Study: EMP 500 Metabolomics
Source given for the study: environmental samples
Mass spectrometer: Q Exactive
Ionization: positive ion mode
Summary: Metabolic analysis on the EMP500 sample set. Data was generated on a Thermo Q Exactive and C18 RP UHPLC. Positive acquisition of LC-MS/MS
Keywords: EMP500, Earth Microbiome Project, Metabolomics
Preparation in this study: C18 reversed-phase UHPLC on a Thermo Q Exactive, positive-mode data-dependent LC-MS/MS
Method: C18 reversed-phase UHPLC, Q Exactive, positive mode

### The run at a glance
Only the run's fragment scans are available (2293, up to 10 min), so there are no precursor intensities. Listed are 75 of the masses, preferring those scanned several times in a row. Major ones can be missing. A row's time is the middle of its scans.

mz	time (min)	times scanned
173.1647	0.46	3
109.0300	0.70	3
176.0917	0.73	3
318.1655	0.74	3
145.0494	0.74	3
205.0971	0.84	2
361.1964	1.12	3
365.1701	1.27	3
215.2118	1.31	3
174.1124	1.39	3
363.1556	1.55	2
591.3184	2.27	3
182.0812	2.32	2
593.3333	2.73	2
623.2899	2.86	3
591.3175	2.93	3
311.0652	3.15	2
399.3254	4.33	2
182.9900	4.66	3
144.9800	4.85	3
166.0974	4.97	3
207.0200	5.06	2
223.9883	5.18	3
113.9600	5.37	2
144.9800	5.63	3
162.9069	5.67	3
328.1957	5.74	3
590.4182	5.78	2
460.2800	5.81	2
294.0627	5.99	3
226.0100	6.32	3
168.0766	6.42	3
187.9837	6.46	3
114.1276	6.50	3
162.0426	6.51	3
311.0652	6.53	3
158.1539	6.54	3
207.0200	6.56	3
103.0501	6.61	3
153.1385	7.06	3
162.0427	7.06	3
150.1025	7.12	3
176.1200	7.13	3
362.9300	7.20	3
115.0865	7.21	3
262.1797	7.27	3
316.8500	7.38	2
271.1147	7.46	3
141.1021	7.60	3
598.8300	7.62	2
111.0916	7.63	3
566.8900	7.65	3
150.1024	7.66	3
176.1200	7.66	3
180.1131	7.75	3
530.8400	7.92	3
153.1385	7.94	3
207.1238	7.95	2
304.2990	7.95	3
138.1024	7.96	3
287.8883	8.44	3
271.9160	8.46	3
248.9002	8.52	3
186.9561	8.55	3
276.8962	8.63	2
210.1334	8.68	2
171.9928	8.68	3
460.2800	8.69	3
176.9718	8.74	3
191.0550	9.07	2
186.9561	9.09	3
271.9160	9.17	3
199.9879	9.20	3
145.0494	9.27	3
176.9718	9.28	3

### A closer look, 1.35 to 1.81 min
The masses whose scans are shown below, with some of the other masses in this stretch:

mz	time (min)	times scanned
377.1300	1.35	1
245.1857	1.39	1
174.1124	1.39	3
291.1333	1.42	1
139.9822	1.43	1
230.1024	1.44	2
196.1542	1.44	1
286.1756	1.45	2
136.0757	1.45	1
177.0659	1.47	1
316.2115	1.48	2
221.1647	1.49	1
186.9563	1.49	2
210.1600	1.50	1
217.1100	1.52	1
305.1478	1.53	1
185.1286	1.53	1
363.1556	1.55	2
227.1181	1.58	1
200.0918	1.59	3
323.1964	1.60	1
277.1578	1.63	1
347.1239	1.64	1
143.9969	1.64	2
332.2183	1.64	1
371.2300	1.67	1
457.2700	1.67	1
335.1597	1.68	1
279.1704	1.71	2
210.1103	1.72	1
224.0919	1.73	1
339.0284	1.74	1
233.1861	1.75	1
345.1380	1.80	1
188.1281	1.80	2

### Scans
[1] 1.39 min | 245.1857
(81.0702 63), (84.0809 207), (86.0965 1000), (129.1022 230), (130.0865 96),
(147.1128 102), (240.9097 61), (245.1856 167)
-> [M+H]+ of C12H24N2O3. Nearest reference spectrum Leucylleucine, CC(C)CC(NC(=O)C(N)CC(C)C)C(=O)O; the fit is partial, so an isomer is as likely. Ambiguous: H-Leu-Ile-OH (CCC(C)C(NC(=O)C(N)CC(C)C)C(=O)O) fits too.
Peak assignments:
  245.1856 C12H25N2O3+ (precursor)
  129.1022 C6H13N2O+
  86.0965 C5H12N+
  84.0809 C5H10N+

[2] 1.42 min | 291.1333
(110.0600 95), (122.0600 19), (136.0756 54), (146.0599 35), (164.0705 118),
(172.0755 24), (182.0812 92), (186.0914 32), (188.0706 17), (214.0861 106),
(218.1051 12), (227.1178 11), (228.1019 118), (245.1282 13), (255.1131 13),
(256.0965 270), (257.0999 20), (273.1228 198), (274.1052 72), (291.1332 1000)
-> Ion C15H19N2O4+, likely [M+H]+ of C15H18N2O4; structure open. (p = 0.81).
Peak assignments:
  291.1332 C15H19N2O4+ (precursor)
  273.1228 C15H17N2O3+
  256.0965 C15H14NO3+
  255.1131 C15H15N2O2+
  245.1282 C14H17N2O2+
  228.1019 C14H14NO2+
  227.1178 C14H15N2O+
  214.0861 C13H12NO2+
  188.0706 C11H10NO2+
  186.0914 C12H12NO+
  182.0812 C9H12NO3+
  172.0755 C11H10NO+
  164.0705 C9H10NO2+
  146.0599 C9H8NO+
  136.0756 C8H10NO+
  122.0600 C7H8NO+
  110.0600 C6H8NO+

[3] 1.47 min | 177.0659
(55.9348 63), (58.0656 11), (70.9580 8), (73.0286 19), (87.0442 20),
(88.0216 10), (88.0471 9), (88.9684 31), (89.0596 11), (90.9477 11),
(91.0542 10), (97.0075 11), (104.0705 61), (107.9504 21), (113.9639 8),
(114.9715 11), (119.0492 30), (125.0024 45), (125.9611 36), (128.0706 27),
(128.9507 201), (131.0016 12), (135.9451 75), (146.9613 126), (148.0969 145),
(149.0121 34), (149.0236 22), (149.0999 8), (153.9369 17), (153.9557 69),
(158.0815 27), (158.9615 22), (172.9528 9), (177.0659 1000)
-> Ion formula probably C9H9N2O2+. The call may need more than this one scan.

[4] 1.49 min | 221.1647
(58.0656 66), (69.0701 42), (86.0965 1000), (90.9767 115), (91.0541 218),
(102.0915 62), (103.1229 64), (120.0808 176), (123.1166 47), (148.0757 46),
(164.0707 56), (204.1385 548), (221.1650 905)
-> Ion C13H21N2O+, likely [M+H]+ of C13H20N2O; structure open. (p = 0.98). Likely class: Benzene and substituted derivatives.
Peak assignments:
  221.1650 C13H21N2O+ (precursor)
  204.1385 C13H18NO+
  148.0757 C9H10NO+
  123.1166 C9H15+
  120.0808 C8H10N+
  103.1229 C5H15N2+
  102.0915 C5H12NO+
  91.0541 C7H7+
  86.0965 C5H12N+
  69.0701 C5H9+
  58.0656 C3H8N+
Chance of each structure for C13H20N2O [M+H]+:
  0.23 N-(5-aminopentyl)-2-phenylacetamide, NCCCCCNC(=O)Cc1ccccc1 (in silico)
  0.77 other

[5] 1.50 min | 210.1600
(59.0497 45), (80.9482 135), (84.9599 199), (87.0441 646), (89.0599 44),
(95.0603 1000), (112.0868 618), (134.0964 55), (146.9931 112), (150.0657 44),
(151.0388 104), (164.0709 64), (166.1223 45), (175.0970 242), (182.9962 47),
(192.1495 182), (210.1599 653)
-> Ion C11H20N3O+, likely [M+H]+ of C11H19N3O; structure open. (p = 0.92).
Peak assignments:
  210.1599 C11H20N3O+ (precursor)
  192.1495 C11H18N3+
  166.1223 C10H16NO+
  134.0964 C9H12N+
  112.0868 C5H10N3+
  95.0603 C5H7N2+
  59.0497 C3H7O+

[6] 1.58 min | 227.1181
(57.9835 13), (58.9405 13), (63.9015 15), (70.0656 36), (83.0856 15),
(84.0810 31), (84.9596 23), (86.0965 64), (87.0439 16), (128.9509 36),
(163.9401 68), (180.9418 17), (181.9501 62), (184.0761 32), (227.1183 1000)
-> Low-mass fragments fit 86.0965 C5H12N+, 83.0856 C6H11+. No confident formula. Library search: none.

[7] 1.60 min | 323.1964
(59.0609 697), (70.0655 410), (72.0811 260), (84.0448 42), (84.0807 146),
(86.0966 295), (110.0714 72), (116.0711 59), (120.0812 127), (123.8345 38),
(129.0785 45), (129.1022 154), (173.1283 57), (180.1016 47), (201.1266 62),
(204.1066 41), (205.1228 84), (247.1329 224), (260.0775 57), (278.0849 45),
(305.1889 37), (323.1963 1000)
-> Ion formula probably C17H27N2O4+. (p = 0.74).
Peak assignments:
  323.1963 C17H27N2O4+ (precursor)
  247.1329 C15H19O3+
  205.1228 C13H17O2+
  201.1266 C14H17O+
  180.1016 C10H14NO2+
  173.1283 C8H17N2O2+
  129.1022 C6H13N2O+
  120.0812 C8H10N+
  116.0711 C5H10NO2+
  86.0966 C5H12N+
  84.0807 C5H10N+
  84.0448 C4H6NO+
  72.0811 C4H10N+
  70.0655 C4H8N+
  59.0609 C2H7N2+

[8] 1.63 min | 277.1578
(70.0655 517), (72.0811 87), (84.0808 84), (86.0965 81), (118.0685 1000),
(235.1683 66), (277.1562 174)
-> Ion C12H25N2O3S+, likely [M+H]+ of C12H24N2O3S; structure open. (p = 0.99). Likely class: Carboxylic acids and derivatives.
Peak assignments:
  277.1562 C12H25N2O3S+ (precursor)
  118.0685 C5H12NS+
  86.0965 C5H12N+
  84.0808 C5H10N+
  72.0811 C4H10N+
  70.0655 C4H8N+

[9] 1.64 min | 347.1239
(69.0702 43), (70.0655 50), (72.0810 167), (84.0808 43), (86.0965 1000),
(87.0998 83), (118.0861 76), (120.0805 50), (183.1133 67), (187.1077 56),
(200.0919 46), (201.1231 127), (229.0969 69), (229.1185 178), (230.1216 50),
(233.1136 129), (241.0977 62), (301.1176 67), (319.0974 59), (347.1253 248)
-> Ion formula probably C17H19N2O6+. This scan alone may not settle the call. (p = 0.67).
Peak assignments:
  347.1253 C17H19N2O6+ (precursor)
  301.1176 C16H17N2O4+
  241.0977 C14H13N2O2+
  229.0969 C13H13N2O2+
  200.0919 C9H14NO4+
  183.1133 C9H15N2O2+
  120.0805 C8H10N+
  118.0861 C5H12NO2+
  86.0965 C5H12N+
  84.0808 C5H10N+
  72.0810 C4H10N+
  70.0655 C4H8N+
  69.0702 C5H9+

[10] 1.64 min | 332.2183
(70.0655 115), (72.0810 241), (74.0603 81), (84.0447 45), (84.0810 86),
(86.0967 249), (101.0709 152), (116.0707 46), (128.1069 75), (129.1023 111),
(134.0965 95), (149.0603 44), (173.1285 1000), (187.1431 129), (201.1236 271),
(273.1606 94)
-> Ion C15H30N3O5+, likely [M+H]+ of C15H29N3O5; structure open. (p = 0.96).
Peak assignments:
  201.1236 C9H17N2O3+
  187.1431 C9H19N2O2+
  173.1285 C8H17N2O2+
  149.0603 C9H9O2+
  134.0965 C9H12N+
  129.1023 C6H13N2O+
  128.1069 C7H14NO+
  116.0707 C5H10NO2+
  101.0709 C4H9N2O+
  86.0967 C5H12N+
  84.0810 C5H10N+
  84.0447 C4H6NO+
  74.0603 C3H8NO+
  72.0810 C4H10N+
  70.0655 C4H8N+
Chance of each structure for C15H29N3O5 [M+H]+:
  0.20 Thr-Val-Leu, CC(C)CC(NC(=O)C(NC(=O)C(N)C(C)O)C(C)C)C(=O)O
  0.14 Thr-Val-Ile, CCC(C)C(NC(=O)C(NC(=O)C(N)C(C)O)C(C)C)C(=O)O
  0.66 other

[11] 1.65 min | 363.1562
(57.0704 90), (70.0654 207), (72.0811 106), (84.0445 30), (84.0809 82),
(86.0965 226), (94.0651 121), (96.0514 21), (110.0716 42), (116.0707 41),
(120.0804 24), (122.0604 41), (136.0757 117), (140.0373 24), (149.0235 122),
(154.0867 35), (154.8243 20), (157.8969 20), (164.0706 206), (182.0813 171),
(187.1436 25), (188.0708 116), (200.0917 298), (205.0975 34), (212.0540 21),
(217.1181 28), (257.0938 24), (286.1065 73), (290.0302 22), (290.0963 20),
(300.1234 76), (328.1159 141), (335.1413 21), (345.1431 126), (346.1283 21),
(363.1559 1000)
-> The ion at 182.0813 would be the monomer if this is a proton-bound dimer. Low-mass fragments fit 154.0867 C8H12NO2+, 136.0757 C8H10NO+, 122.0604 C7H8NO+, 120.0804 C8H10N+, 116.0707 C5H10NO2+, 94.0651 C6H8N+, 86.0965 C5H12N+, 84.0809 C5H10N+, 84.0445 C4H6NO+, 72.0811 C4H10N+, 70.0654 C4H8N+, 57.0704 C4H9+. Possible markers: 136.0757 (tyrosine immonium), 86.0965 (leucine or isoleucine immonium), 84.0809 (lysine or pipecolate immonium). Tentative formulas, best first: C18H23N2O6+, score 0.38. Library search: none.

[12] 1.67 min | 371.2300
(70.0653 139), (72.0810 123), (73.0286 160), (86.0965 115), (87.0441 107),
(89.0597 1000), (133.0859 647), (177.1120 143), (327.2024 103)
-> Low-mass fragments fit 133.0859 C6H13O3+, 89.0597 C4H9O2+, 87.0441 C4H7O2+, 86.0965 C5H12N+, 73.0286 C3H5O2+, 72.0810 C4H10N+, 70.0653 C4H8N+. Possible markers: 133.0859 (polyethylene glycol unit), 89.0597 (polyethylene glycol unit). No confident formula. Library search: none.

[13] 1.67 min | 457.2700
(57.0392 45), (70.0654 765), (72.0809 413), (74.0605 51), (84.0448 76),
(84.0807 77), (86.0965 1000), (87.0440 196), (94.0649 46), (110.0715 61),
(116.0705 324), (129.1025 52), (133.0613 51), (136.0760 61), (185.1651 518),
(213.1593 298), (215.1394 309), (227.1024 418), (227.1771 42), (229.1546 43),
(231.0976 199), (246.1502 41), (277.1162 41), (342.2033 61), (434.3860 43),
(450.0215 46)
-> Low-mass fragments fit 136.0760 C8H10NO+, 129.1025 C6H13N2O+, 116.0705 C5H10NO2+, 87.0440 C4H7O2+, 86.0965 C5H12N+, 84.0807 C5H10N+, 84.0448 C4H6NO+, 74.0605 C3H8NO+, 72.0809 C4H10N+, 70.0654 C4H8N+. Possible markers: 86.0965 (leucine or isoleucine immonium), 70.0654 (proline immonium). Tentative formulas, best first: C26H37N2O5+, score 0.38. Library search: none.

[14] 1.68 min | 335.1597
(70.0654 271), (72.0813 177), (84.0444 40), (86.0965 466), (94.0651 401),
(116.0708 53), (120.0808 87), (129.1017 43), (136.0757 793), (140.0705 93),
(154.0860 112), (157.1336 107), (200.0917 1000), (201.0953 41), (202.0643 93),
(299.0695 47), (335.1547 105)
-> Ion C17H23N2O5+, likely [M+H]+ of C17H22N2O5; structure open. (p = 0.81).
Peak assignments:
  202.0643 C15H8N+
  200.0917 C9H14NO4+
  157.1336 C8H17N2O+
  154.0860 C8H12NO2+
  140.0705 C7H10NO2+
  136.0757 C8H10NO+
  129.1017 C6H13N2O+
  120.0808 C8H10N+
  116.0708 C5H10NO2+
  94.0651 C6H8N+
  86.0965 C5H12N+
  84.0444 C4H6NO+
  72.0813 C4H10N+
  70.0654 C4H8N+
Chance of each structure for C17H22N2O5 [M+H]+:
  0.22 COc1ccc(N2CC(C(=O)NC(C(=O)O)C(C)C)CC2=O)cc1
  0.78 other

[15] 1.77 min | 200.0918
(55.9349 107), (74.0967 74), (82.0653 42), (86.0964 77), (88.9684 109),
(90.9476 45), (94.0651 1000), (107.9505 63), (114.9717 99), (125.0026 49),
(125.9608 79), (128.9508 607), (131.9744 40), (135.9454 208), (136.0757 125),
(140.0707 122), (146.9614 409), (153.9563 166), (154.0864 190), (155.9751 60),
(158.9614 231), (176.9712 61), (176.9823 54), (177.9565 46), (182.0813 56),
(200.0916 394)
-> The ion is C9H14NO4+. This scan alone may not settle the call. Much of the strong signal is not assigned to this ion.

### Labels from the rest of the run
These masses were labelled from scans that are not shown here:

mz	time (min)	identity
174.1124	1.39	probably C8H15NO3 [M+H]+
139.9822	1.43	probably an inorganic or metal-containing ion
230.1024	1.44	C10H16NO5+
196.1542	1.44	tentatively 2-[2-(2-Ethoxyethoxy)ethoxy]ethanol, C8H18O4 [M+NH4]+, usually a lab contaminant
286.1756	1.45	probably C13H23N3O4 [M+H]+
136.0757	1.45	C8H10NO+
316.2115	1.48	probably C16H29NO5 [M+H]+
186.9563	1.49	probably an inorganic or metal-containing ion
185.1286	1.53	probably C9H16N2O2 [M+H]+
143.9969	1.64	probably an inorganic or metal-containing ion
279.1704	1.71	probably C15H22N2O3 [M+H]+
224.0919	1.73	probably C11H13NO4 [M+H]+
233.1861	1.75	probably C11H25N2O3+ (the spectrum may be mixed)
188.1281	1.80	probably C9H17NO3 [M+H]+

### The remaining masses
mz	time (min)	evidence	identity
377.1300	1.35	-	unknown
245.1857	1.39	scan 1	tentatively Leucylleucine or an isomer, C12H24N2O3 [M+H]+
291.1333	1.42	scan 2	probably C15H18N2O4 [M+H]+
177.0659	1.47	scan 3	tentatively C9H9N2O2+
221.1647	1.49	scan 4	probably C13H20N2O [M+H]+
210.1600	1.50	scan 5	probably C11H19N3O [M+H]+
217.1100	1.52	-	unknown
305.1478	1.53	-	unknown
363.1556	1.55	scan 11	unknown
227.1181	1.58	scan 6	unknown
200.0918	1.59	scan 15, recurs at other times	probably C9H14NO4+ (the spectrum may be mixed) (perhaps background, or a peak's tail)
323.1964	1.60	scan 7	tentatively C17H27N2O4+
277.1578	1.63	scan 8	probably C12H24N2O3S [M+H]+
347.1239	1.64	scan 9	tentatively C17H19N2O6+
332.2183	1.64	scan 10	probably C15H29N3O5 [M+H]+
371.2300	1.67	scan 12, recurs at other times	unknown (perhaps background, or a peak's tail)
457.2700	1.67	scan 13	unknown
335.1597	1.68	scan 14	probably C17H22N2O5 [M+H]+
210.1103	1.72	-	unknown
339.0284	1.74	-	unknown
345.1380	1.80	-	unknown